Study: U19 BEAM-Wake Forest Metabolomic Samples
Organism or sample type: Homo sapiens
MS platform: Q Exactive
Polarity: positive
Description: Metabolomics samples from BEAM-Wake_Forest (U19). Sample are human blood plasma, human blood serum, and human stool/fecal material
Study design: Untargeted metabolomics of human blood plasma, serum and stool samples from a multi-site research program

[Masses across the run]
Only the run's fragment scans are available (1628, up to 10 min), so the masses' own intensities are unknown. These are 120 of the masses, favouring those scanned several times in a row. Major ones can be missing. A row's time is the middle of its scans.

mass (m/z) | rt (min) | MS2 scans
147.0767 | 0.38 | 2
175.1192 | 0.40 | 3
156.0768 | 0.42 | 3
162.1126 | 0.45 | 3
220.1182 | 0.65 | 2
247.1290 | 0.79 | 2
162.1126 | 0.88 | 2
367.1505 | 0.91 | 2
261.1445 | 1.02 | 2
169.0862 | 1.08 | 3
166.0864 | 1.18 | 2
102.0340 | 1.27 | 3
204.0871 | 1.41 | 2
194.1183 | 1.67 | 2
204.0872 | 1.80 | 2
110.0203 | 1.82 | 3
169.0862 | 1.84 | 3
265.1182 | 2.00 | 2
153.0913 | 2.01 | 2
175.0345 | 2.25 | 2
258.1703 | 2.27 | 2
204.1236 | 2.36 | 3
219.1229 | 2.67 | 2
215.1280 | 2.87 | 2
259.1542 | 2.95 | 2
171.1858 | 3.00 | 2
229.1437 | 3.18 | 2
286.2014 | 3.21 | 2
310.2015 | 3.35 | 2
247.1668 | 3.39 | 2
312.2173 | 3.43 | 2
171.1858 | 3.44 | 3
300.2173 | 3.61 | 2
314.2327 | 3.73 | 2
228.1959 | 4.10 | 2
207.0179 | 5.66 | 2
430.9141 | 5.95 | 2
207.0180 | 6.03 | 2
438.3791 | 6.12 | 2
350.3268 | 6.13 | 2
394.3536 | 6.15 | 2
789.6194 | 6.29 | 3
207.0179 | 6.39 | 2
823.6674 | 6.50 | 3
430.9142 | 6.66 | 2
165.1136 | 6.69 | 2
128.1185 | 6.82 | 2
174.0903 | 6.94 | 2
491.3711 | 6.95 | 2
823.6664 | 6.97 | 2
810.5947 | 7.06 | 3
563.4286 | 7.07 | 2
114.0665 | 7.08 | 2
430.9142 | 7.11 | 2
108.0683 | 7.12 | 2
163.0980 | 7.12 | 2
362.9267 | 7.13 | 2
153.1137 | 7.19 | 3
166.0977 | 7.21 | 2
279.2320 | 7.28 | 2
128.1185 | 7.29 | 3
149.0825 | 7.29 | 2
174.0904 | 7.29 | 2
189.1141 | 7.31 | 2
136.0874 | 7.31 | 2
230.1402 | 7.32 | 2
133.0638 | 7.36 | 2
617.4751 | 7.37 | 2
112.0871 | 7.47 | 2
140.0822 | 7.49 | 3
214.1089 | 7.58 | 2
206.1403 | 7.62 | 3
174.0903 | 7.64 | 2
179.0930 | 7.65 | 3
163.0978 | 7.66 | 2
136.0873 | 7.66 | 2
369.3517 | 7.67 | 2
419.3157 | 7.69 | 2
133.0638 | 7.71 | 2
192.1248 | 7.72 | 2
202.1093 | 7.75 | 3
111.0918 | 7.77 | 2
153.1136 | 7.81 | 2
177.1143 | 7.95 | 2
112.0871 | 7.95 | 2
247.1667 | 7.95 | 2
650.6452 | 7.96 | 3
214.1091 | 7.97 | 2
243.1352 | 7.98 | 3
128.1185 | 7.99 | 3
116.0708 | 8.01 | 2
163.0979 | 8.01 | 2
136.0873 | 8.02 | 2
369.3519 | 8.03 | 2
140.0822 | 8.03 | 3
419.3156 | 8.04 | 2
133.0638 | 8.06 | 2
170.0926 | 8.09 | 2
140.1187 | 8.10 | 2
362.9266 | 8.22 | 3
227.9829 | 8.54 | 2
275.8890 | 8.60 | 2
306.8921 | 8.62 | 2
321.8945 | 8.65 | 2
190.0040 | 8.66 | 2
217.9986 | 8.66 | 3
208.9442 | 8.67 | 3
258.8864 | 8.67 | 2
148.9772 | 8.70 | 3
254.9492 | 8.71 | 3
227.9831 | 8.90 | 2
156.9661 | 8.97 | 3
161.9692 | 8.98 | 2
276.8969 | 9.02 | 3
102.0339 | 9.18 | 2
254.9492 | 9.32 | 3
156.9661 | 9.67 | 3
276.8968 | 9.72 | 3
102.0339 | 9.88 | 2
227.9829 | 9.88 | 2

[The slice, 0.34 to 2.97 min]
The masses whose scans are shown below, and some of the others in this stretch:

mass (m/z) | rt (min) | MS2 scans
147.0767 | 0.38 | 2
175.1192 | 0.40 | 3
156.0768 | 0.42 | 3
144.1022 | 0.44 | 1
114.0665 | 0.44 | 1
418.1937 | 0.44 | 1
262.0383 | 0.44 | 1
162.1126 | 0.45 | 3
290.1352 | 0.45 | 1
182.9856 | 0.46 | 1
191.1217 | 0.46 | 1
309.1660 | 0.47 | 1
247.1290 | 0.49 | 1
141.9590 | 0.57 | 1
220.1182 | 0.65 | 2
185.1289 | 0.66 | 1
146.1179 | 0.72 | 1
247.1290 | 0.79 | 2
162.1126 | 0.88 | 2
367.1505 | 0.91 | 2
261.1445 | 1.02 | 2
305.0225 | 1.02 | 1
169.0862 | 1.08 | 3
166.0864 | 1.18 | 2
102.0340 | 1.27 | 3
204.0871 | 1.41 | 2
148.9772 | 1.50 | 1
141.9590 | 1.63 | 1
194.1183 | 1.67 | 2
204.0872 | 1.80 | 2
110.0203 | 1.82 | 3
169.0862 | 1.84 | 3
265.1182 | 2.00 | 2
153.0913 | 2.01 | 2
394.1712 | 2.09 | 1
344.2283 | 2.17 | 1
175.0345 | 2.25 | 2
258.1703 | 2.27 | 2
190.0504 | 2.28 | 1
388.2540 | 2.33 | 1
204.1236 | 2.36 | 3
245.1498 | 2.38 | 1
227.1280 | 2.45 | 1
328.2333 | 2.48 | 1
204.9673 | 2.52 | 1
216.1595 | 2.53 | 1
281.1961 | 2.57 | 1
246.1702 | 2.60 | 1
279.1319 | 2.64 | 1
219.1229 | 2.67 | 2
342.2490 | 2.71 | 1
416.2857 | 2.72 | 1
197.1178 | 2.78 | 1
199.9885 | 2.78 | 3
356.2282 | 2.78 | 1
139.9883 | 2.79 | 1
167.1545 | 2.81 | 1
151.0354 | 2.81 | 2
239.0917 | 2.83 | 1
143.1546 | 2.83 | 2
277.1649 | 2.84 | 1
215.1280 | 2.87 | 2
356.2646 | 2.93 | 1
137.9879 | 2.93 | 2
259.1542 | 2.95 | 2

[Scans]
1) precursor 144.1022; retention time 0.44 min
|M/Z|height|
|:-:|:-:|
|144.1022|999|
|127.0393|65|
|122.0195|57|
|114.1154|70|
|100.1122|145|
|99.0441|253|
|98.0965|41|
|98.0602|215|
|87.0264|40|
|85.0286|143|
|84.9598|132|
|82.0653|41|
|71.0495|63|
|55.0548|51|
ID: Ion formula probably C7H14NO2+.
Peaks:
144.1022 C7H14NO2+ precursor
100.1122 C6H14N+ (CO2 lost)
99.0441 C5H7O2+ (C2H7N lost)
98.0965 C6H12N+ (CH2O2 lost)
98.0602 C5H8NO+ (C2H6O lost)
85.0286 C4H5O2+ (C3H9N lost)
82.0653 C5H8N+ (C2H6O2 lost)
71.0495 C4H7O+ (C3H7NO lost)
55.0548 C4H7+ (C3H7NO2 lost)

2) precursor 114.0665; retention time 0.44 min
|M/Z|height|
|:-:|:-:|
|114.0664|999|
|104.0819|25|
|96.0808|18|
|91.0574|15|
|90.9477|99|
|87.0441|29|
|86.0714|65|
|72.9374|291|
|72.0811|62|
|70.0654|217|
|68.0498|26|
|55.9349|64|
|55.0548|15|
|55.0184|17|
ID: Ion formula probably C4H8N3O+.

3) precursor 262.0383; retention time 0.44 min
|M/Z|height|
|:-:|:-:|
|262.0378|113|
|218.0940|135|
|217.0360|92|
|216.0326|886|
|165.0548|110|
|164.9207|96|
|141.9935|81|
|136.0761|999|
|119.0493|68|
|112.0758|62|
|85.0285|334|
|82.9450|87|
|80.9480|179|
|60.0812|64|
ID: Tentatively tyrosine O-sulfate, NC(Cc1ccc(OS(=O)(=O)O)cc1)C(=O)O (C9H11NO6S, [M+H]+).
Possible structures for C9H11NO6S [M+H]+ (probability):
tyrosine O-sulfate, NC(Cc1ccc(OS(=O)(=O)O)cc1)C(=O)O: 0.66
N-sulfotyrosine, O=C(O)C(Cc1ccc(O)cc1)NS(=O)(=O)O: 0.07
something else: 0.27
Peaks:
262.0378 C9H12NO6S+ precursor
216.0326 C8H10NO4S+ (CH2O2 lost)
165.0548 C9H9O3+ (H3NO3S lost)
136.0761 C8H10NO+
119.0493 C8H7O+
112.0758 C6H10NO+
85.0285 C4H5O2+

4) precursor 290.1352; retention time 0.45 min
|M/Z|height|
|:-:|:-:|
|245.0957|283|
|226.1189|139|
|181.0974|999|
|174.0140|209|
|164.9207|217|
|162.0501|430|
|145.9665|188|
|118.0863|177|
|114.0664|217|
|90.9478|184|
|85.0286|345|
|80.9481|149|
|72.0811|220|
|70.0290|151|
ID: Ion C11H20N3O6+, likely [M+H]+ of C11H19N3O6; structure open. This scan alone may not settle the call.
Possible structures for C11H19N3O6 [M+H]+ (probability):
Asp-Gly-Val, CC(C)C(NC(=O)CNC(=O)C(N)CC(=O)O)C(=O)O: 0.11
CC(C)C(NC(=O)CNC(=O)CC(N)C(=O)O)C(=O)O (in silico): 0.03
something else: 0.86
Peaks:
226.1189 C10H16N3O3+ (CH2O2 + H2O lost)
181.0974 C9H13N2O2+
174.0140 C4H4N3O5+
118.0863 C5H12NO2+
114.0664 C4H8N3O+
85.0286 C4H5O2+
72.0811 C4H10N+
70.0290 C3H4NO+

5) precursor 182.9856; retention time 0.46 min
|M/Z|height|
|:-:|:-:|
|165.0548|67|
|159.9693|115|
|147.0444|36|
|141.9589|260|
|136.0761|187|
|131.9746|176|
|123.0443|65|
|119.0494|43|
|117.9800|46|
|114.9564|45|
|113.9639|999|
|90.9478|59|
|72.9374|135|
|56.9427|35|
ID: Probably not a sample metabolite as such: iron adduct ion, FeC5H7N2O2+.

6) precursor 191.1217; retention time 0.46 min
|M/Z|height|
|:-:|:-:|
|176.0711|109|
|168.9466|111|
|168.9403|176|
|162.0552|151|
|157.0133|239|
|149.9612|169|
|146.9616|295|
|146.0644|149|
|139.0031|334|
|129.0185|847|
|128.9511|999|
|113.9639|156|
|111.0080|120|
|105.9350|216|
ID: Precursor loses C2H7N to 146.0644.

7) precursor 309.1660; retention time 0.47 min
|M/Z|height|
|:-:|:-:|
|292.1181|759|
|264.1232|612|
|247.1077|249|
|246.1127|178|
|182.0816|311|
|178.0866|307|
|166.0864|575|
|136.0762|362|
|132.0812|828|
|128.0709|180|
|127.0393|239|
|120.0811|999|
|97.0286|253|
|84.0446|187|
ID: Ion C12H25N2O7+, likely [M+H]+ of C12H24N2O7; structure open. This scan alone may not settle the call.
Possible structures for C12H24N2O7 [M+H]+ (probability):
fructosyl-lysine, NC(CCCCNCC(=O)C(O)C(O)C(O)CO)C(=O)O: 0.30
NC(CCCCNCC1(O)OCC(O)C(O)C1O)C(=O)O: 0.07
NCCCCC(NCC(=O)C(O)C(O)C(O)CO)C(=O)O: 0.04
e-Fructoselysine, NC(CCCCNCC1(O)OC(CO)C(O)C1O)C(=O)O: 0.04
NCCCCC(NCC1(O)OC(CO)C(O)C1O)C(=O)O: 0.03
something else: 0.52
Peaks:
182.0816 C9H12NO3+
178.0866 C10H12NO2+
166.0864 C9H12NO2+
136.0762 C8H10NO+
132.0812 C9H10N+
128.0709 C6H10NO2+
127.0393 C6H7O3+
120.0811 C8H10N+
97.0286 C5H5O2+
84.0446 C4H6NO+

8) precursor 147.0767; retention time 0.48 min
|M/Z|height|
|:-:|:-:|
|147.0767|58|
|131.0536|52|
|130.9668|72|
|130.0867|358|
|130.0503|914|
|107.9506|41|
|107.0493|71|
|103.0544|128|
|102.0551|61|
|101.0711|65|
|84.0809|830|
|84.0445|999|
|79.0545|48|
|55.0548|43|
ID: [M+H]+ of C5H10N2O3, probably Glutamine, NC(=O)CCC(N)C(=O)O. Class: Carboxylic acids and derivatives.
Possible structures for C5H10N2O3 [M+H]+ (probability):
Glutamine, NC(=O)CCC(N)C(=O)O: 0.87
something else: 0.13
Peaks:
147.0767 C5H11N2O3+ precursor
130.0503 C5H8NO3+ (NH3 lost)
102.0551 C4H8NO2+ (CH3NO lost)
101.0711 C4H9N2O+ (CH2O2 lost)
84.0445 C4H6NO+ (CH5NO2 lost)
55.0548 C4H7+ (CH4N2O3 lost)

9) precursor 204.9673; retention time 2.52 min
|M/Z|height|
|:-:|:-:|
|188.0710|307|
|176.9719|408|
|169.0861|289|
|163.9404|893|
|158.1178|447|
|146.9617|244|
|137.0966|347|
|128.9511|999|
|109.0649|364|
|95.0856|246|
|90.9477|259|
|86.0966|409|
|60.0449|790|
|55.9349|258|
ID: Probably not a sample metabolite as such: iron adduct ion, FeC4H7NO5+.

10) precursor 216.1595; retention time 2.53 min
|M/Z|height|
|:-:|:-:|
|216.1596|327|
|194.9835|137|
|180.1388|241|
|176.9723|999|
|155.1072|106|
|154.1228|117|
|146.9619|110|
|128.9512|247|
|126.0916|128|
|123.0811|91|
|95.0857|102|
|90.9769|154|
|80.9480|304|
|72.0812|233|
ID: Ion formula probably C11H22NO3+. Much of the strong signal is not assigned to this ion.

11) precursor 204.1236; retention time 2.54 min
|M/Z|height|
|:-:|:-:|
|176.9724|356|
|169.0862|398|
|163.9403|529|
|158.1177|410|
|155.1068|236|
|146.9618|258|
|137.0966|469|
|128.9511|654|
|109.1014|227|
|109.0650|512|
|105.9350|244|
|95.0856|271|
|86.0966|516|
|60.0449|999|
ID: Composition C9H18NO4+; not identified further. This scan alone may not settle the call.

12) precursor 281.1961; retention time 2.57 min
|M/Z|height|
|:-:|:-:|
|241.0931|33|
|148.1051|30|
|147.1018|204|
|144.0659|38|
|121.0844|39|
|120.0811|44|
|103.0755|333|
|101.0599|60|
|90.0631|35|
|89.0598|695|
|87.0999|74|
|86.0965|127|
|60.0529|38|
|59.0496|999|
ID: Small ions: 147.1018 C7H15O3+, 103.0755 C5H11O2+, 89.0598 C4H9O2+, 86.0965 C5H12N+, 59.0496 C3H7O+. Possible markers: 89.0598 (polyethylene glycol unit).

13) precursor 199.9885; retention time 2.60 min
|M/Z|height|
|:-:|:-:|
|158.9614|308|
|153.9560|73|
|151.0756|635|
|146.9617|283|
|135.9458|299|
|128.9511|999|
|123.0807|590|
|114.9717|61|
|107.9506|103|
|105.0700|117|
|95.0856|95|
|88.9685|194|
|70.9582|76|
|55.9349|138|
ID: Probably not a sample metabolite as such: iron adduct ion, FeC5H8N2O3+.

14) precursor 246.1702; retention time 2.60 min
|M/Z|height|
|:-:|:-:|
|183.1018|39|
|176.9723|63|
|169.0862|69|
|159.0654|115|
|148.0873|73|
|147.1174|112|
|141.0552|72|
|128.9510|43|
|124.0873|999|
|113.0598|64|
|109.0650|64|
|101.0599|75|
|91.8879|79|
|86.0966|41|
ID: Ion formula probably C12H24NO4+.

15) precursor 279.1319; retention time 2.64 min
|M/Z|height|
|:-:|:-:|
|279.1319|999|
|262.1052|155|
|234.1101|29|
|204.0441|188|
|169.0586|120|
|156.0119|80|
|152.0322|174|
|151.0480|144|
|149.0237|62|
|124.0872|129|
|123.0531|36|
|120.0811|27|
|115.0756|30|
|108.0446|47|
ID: Ion C12H20N2NaO4+, likely [M+Na]+ of C12H20N2O4; structure open. Another ion of the same compound would help confirm this.
Peaks:
279.1319 C12H20N2NaO4+ precursor
262.1052 C12H17NNaO4+ (NH3 lost)
234.1101 C11H17NNaO3+ (CH3NO lost)
169.0586 C5H10N2NaO3+
152.0322 C5H7NNaO3+
151.0480 C5H8N2NaO2+
149.0237 C8H5O3+
123.0531 C4H8N2NaO+
120.0811 C8H10N+
115.0756 C6H11O2+
108.0446 C6H6NO+

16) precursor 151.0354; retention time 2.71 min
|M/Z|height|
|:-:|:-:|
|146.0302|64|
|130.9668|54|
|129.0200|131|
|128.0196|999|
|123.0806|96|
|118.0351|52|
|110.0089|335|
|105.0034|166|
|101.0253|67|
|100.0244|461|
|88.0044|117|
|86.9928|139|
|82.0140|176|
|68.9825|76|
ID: Probably not a sample metabolite as such: magnesium adduct ion, MgC5H7N2O2+.

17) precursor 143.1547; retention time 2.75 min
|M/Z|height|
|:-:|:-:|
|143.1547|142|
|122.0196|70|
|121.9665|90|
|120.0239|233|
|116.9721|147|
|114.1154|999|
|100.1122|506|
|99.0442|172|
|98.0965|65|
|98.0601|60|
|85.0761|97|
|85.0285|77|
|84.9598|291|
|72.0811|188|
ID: Ion C8H19N2+, likely [M+H]+ of C8H18N2; structure open.
Peaks:
143.1547 C8H19N2+ precursor
100.1122 C6H14N+ (C2H5N lost)
98.0965 C6H12N+ (C2H7N lost)
85.0761 C4H9N2+ (C4H10 lost)
72.0811 C4H10N+ (C4H9N lost)

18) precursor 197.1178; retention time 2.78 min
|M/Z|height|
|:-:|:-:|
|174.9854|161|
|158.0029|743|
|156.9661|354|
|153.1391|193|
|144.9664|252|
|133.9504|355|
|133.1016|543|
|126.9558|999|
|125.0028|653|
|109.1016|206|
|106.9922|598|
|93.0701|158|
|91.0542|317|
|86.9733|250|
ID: Ion formula probably C11H17O3+. Much of the strong signal is not assigned to this ion.

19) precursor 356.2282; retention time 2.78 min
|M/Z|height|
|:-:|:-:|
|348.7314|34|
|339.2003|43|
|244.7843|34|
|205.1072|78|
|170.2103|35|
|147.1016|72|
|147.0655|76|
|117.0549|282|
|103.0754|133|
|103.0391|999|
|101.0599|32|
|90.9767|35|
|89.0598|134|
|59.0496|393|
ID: [M+NH4]+ of C15H30O8; a weak lead is CCOC(=O)COCCOCCOCCOCCOCCOC or something close to it. Class: Carboxylic acids and derivatives.
Possible structures for C15H30O8 [M+NH4]+ (probability):
CCOCCOCCOCCOCCOCCOCC(=O)OC: 0.06
CCOC(=O)COCCOCCOCCOCCOCCOC: 0.06
something else: 0.88
Peaks:
147.1016 C7H15O3+
147.0655 C6H11O4+
117.0549 C5H9O3+
103.0754 C5H11O2+
103.0391 C4H7O3+
89.0598 C4H9O2+
59.0496 C3H7O+

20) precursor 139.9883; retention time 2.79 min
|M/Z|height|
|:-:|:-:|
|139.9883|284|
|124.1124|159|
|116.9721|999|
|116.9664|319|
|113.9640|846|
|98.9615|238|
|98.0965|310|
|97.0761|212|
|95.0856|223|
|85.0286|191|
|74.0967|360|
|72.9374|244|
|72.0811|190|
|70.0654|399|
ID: Reads as inorganic or metal-containing ion.

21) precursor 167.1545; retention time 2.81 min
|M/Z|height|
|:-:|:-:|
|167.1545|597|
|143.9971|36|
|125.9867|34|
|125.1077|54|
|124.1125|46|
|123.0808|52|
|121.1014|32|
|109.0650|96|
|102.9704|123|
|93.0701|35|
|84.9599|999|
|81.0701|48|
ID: Ion formula probably C10H19N2+. This spectrum alone may not be enough to confirm it. Much of the strong signal is not assigned to this ion.

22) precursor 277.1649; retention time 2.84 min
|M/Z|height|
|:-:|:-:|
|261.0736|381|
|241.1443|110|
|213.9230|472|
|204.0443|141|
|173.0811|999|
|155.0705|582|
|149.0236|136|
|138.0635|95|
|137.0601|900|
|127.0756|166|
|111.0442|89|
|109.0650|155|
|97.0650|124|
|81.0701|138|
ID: Ion formula probably C13H25O6+.
Peaks:
241.1443 C13H21O4+ (2 H2O lost)
173.0811 C8H13O4+
137.0601 C8H9O2+
127.0756 C7H11O2+
111.0442 C6H7O2+
109.0650 C7H9O+
97.0650 C6H9O+
81.0701 C6H9+

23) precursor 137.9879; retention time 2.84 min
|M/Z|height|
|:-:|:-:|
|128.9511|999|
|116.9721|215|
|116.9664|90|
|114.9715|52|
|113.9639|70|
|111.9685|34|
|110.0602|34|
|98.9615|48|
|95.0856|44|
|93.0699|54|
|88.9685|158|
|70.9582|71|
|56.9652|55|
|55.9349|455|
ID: Reads as inorganic or metal-containing ion.

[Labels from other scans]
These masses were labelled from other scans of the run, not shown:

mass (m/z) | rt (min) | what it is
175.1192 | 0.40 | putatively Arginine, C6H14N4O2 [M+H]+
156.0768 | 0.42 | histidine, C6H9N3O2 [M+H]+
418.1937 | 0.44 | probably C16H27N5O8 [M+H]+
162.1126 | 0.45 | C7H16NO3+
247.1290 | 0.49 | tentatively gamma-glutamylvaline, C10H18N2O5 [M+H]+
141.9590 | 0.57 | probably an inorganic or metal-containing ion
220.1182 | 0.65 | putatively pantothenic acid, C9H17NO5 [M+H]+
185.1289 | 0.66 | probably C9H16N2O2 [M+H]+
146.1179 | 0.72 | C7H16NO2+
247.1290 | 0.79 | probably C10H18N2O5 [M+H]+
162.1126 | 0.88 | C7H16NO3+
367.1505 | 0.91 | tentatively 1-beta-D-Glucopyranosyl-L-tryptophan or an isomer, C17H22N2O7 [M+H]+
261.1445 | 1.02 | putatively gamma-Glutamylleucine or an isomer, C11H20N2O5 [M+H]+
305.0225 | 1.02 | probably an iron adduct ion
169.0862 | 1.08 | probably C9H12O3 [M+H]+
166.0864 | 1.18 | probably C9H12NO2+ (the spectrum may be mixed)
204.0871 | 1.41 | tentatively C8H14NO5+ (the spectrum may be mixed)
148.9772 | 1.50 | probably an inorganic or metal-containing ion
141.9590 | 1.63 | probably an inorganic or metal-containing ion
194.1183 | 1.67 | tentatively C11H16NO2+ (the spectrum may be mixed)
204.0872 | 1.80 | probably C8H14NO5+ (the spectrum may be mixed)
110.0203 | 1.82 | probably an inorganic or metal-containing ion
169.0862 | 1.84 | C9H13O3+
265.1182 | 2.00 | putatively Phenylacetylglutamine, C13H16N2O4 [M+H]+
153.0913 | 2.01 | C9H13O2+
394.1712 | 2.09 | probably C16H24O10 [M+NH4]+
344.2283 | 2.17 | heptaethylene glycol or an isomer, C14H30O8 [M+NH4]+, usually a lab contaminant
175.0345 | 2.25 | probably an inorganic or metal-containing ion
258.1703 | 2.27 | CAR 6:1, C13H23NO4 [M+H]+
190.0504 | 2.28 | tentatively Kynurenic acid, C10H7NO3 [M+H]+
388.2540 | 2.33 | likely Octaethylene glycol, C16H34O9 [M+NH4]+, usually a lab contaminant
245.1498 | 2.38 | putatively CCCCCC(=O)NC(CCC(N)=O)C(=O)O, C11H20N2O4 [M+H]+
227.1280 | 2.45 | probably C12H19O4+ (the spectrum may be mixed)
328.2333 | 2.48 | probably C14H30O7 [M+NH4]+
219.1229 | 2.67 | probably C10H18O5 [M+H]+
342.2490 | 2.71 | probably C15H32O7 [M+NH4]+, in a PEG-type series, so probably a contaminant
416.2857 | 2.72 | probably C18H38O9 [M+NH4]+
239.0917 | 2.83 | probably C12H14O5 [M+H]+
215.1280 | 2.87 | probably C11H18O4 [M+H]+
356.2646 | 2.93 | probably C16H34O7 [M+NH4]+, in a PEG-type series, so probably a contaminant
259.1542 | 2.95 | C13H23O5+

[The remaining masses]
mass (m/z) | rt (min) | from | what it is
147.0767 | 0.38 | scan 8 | likely Glutamine, C5H10N2O3 [M+H]+
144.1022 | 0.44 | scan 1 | tentatively C7H14NO2+
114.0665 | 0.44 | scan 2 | tentatively C4H8N3O+
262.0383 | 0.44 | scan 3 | tentatively tyrosine O-sulfate, C9H11NO6S [M+H]+
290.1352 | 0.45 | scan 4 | probably C11H19N3O6 [M+H]+
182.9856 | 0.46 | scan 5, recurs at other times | probably an iron adduct ion (perhaps background, or a peak's tail)
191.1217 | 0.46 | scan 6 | unlabelled
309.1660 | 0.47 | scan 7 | probably C12H24N2O7 [M+H]+
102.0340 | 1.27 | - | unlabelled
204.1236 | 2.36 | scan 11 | probably C9H18NO4+
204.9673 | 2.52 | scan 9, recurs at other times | probably an iron adduct ion (perhaps background, or a peak's tail)
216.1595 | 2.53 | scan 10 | tentatively C11H22NO3+ (the spectrum may be mixed)
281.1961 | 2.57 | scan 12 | unlabelled
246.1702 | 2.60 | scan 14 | tentatively C12H24NO4+
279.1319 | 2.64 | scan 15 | probably C12H20N2O4 [M+Na]+
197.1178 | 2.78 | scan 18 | tentatively C11H17O3+ (the spectrum may be mixed)
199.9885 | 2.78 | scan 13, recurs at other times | probably an iron adduct ion (perhaps background, or a peak's tail)
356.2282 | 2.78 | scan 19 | tentatively CCOC(=O)COCCOCCOCCOCCOCCOC or an isomer, C15H30O8 [M+NH4]+, usually a lab contaminant
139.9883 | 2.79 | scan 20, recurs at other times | probably an inorganic or metal-containing ion (perhaps background, or a peak's tail)
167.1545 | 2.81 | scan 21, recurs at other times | tentatively C10H19N2+ (the spectrum may be mixed) (perhaps background, or a peak's tail)
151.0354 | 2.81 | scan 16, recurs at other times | probably a magnesium adduct ion (perhaps background, or a peak's tail)
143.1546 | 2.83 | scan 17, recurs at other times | probably C8H18N2 [M+H]+ (perhaps background, or a peak's tail)
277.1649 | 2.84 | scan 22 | tentatively C13H25O6+
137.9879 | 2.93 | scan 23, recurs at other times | probably an inorganic or metal-containing ion (perhaps background, or a peak's tail)